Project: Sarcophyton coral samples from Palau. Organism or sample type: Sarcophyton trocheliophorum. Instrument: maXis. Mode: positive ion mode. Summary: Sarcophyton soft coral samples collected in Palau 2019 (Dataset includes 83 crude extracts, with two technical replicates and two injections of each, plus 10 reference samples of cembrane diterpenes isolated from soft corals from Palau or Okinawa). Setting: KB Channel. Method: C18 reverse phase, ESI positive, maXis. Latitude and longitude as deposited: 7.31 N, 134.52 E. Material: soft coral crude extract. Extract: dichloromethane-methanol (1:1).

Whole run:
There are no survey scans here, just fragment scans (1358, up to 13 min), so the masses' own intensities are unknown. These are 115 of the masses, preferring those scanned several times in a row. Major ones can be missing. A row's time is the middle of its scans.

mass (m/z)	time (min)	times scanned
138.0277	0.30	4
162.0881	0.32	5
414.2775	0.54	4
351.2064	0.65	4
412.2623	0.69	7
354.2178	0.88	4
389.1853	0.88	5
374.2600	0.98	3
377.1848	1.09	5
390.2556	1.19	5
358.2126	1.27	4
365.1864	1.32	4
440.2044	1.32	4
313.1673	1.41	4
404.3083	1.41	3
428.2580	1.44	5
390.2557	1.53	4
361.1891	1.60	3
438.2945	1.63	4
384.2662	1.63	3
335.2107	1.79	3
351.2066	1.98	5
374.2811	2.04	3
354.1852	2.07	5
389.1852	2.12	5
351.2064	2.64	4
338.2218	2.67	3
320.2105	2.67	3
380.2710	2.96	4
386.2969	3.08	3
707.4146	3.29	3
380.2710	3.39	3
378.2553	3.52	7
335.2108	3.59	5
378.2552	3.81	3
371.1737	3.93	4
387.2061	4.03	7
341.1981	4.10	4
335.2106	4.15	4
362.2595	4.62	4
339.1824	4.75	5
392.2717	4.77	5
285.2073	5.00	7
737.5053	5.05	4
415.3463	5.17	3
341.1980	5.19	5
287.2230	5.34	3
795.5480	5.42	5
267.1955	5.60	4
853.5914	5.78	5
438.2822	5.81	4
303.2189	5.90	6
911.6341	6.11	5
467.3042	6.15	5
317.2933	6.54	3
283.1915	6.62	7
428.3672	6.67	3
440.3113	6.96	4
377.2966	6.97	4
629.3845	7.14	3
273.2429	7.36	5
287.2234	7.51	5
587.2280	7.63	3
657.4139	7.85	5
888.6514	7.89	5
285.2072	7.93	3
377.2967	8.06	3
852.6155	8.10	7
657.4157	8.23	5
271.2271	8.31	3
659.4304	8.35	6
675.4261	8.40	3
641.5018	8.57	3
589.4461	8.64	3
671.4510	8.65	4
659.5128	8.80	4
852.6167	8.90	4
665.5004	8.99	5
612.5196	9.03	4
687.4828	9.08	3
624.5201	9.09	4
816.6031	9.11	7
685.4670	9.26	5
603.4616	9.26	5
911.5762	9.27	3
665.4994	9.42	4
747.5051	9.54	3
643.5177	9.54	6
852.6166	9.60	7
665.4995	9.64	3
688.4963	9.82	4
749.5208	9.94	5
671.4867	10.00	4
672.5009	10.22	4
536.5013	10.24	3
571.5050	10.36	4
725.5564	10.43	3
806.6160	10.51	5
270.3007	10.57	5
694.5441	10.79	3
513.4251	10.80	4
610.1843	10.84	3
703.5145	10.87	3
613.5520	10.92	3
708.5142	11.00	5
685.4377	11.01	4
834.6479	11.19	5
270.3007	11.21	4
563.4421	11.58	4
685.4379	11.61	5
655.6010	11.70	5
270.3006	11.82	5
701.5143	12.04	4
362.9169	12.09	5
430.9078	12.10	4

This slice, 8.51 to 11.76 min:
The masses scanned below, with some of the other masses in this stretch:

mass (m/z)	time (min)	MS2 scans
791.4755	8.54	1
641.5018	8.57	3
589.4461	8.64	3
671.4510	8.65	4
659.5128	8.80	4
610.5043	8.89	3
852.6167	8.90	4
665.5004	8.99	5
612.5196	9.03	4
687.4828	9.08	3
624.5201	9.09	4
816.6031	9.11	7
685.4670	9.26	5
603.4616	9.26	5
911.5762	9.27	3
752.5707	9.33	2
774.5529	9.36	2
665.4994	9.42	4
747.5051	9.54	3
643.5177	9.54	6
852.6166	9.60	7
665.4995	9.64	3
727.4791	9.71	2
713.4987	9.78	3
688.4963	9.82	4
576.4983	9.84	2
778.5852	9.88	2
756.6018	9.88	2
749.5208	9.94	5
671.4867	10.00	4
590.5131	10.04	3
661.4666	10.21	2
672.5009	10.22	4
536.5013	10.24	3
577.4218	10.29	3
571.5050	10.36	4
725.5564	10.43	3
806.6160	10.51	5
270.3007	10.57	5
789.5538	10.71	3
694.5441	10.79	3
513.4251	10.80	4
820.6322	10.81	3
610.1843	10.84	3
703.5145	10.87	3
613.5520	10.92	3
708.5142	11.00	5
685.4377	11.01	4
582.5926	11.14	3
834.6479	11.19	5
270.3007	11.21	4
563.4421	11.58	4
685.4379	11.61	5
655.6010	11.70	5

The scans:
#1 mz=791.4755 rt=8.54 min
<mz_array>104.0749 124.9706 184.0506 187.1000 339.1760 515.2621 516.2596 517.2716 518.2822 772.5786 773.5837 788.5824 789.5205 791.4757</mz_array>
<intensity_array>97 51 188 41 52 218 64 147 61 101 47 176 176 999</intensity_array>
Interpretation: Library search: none. No confident formula.

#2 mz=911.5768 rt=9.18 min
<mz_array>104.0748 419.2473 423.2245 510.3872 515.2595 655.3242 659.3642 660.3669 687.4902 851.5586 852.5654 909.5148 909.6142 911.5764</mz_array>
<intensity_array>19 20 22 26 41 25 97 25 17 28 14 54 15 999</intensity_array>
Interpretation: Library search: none. No confident formula.

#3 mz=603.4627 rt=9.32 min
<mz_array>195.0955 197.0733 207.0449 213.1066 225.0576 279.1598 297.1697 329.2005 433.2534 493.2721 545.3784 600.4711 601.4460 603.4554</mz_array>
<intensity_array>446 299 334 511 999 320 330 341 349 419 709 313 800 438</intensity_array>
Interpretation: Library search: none. No confident formula.

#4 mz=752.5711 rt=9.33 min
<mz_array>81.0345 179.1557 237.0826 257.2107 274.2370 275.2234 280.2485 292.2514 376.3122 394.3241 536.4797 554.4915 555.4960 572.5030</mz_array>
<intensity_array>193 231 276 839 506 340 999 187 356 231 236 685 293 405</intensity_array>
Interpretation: Ion formula probably C43H78NO9+. Another ion of the same compound would help confirm this. Estimated probability 0.56.
Peak assignments:
257.2107: C15H29O3+
274.2370: C15H32NO3+
275.2234: C18H29NO+•
376.3122: C28H40+•
394.3241: C28H42O+•
554.4915: C37H64NO2+
572.5030: C37H66NO3+

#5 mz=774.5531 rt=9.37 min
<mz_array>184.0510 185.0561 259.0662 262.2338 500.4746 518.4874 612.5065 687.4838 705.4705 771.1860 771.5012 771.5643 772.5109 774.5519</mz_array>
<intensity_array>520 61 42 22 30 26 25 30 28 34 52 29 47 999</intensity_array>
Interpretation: Likely the lipid HexCer 37:4;O3 (C43H77NO9, [M+Na]+). This scan alone may not settle the call. Estimated probability 0.72.
Peak assignments:
184.0510: C12H8O2+•
687.4838: C41H67O8+
774.5519: C43H77NNaO9+ (precursor)

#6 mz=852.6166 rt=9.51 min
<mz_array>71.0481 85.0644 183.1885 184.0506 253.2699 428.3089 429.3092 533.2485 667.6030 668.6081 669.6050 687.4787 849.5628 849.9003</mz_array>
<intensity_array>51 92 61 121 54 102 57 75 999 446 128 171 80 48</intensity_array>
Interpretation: Ion formula probably C48H87NO9P+. Estimated probability 0.52.
Peak assignments:
85.0644: C5H9O+
667.6030: C45H79O3+

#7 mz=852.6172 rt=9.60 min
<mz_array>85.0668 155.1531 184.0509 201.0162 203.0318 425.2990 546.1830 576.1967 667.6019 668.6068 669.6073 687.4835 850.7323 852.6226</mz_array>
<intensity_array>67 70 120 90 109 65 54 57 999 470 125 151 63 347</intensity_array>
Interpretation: Ion formula probably C48H87NO9P+. Estimated probability 0.52.
Peak assignments:
184.0509: C12H8O2+•
201.0162: C4H10O7P+
203.0318: C4H12O7P+
667.6019: C45H79O3+

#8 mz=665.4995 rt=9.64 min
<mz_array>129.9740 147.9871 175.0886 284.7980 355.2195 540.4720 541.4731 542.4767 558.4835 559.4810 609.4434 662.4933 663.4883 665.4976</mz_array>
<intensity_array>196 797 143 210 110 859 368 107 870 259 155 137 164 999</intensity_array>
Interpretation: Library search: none. No confident formula.

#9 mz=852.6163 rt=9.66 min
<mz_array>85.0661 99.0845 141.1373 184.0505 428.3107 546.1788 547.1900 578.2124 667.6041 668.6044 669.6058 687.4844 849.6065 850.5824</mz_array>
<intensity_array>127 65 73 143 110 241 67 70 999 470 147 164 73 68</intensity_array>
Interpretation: Ion formula probably C48H87NO9P+. Estimated probability 0.52.
Peak assignments:
667.6041: C45H79O3+

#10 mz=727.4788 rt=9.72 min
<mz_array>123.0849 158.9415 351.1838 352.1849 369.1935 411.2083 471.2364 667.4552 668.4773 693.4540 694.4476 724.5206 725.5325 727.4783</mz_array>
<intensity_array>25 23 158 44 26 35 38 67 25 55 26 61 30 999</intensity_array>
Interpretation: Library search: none. No confident formula. Neutral losses: C2H4O2 to 667.4552.

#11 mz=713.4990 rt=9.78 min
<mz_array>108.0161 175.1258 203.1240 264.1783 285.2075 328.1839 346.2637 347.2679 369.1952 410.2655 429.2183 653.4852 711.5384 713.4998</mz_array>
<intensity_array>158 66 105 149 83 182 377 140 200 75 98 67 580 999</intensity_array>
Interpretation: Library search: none. No confident formula.

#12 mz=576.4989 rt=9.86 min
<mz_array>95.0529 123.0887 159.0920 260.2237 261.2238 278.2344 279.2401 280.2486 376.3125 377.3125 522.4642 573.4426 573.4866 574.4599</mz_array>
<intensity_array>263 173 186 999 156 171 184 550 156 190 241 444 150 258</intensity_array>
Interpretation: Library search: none. No confident formula.

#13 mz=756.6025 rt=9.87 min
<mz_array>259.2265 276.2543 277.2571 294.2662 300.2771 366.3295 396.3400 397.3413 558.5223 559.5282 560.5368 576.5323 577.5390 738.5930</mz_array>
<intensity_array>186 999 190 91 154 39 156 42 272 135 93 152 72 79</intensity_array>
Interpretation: Ion formula probably C43H82NO9+. This scan alone may not settle the call. Estimated probability 0.70.
Peak assignments:
259.2265: C15H31O3+
276.2543: C15H34NO3+
396.3400: C28H44O+•

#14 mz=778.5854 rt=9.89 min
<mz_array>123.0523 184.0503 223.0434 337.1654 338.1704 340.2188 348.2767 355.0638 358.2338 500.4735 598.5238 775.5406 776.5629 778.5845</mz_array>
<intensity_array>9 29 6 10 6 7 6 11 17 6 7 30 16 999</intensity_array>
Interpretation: Ion formula probably C43H81NNaO9+. Another ion of the same compound would help confirm this.

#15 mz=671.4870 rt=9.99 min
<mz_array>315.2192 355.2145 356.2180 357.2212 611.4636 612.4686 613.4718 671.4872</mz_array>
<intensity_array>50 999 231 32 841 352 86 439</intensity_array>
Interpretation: Ion formula probably C39H68NaO7+.

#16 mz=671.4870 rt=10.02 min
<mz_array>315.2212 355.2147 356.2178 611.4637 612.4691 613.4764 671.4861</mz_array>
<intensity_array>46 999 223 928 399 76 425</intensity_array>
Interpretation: Ion formula probably C39H68NaO7+.

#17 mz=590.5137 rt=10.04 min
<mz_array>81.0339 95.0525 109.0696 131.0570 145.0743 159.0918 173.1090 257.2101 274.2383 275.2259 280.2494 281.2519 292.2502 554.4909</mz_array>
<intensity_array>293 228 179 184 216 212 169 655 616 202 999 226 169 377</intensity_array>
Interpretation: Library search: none. No confident formula. Neutral losses: 2 H2O to 554.4909. Fragments with one fitting formula: 81.0339 C5H5O+.

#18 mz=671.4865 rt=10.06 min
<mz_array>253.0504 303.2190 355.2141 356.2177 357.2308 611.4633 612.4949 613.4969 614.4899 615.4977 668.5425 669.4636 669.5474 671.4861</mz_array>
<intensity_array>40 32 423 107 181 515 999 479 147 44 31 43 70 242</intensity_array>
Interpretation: Ion formula C39H68NaO7+; adduct and structure open.

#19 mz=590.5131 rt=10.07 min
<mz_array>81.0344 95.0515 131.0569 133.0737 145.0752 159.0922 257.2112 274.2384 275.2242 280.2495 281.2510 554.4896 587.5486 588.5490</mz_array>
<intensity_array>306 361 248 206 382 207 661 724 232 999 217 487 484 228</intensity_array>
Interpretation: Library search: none. No confident formula. Neutral losses: 2 H2O to 554.4896.

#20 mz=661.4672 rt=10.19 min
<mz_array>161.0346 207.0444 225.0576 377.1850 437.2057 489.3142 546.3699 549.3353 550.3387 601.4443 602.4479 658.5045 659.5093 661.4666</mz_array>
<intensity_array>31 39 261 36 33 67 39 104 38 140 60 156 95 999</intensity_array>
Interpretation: Ion formula probably C37H66NaO8+.

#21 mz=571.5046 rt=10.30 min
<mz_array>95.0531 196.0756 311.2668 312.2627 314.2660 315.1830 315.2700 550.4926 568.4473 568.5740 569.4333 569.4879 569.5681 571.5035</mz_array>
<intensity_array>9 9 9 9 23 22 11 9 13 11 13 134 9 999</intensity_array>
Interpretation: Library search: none. Formula candidates: C33H67N2O5+, score 0.10.

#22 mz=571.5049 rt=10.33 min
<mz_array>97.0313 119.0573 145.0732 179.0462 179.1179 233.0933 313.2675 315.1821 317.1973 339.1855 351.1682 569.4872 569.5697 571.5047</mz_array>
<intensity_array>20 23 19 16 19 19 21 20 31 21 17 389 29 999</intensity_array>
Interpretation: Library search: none. Formula candidates: C33H67N2O5+, score 0.32.

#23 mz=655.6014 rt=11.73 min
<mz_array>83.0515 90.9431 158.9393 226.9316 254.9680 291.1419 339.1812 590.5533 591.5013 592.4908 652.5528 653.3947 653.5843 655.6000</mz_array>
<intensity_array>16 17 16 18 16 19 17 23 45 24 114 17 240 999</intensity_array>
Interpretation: Reads as inorganic or metal-containing ion. Estimated probability 0.80.

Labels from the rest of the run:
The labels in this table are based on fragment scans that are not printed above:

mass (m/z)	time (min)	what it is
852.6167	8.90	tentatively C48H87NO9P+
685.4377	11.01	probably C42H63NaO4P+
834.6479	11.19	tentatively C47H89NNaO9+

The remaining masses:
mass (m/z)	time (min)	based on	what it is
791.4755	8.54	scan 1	unknown
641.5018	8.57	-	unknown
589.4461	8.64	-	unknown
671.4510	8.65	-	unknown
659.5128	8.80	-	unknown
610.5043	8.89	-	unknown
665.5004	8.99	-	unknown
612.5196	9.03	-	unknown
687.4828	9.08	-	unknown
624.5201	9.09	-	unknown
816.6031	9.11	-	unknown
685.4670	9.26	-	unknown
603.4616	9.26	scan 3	unknown
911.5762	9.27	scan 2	unknown
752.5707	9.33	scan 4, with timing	probably [M+H]+ of the molecule that gives 774.5529 (likely HexCer 37:4;O3)
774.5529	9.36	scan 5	likely HexCer 37:4;O3, C43H77NO9 [M+Na]+
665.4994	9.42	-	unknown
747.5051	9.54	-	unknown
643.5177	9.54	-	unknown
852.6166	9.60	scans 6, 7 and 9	tentatively C48H87NO9P+
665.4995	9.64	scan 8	unknown
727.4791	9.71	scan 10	unknown
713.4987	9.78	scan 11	unknown
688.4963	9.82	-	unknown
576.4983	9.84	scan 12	unknown
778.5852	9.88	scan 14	tentatively C43H81NNaO9+
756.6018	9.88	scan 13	tentatively C43H82NO9+
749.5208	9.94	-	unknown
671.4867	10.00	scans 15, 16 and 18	tentatively C39H68NaO7+
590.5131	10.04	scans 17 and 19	unknown
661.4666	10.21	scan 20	tentatively C37H66NaO8+
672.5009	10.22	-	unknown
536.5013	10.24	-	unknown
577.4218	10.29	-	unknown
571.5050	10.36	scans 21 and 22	unknown
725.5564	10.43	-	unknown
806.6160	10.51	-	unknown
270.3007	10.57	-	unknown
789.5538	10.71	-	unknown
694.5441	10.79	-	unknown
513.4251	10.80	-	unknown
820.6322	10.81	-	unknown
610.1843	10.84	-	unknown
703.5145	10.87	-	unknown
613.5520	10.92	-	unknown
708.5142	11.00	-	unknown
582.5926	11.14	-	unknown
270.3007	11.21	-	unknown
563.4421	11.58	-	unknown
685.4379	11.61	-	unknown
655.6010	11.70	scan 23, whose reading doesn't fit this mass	unknown

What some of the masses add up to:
- At 9.36 min, 2 masses probably come from one molecule, likely HexCer 37:4;O3 (C43H77NO9): 774.5529 [M+Na]+ and 752.5707 [M+H]+.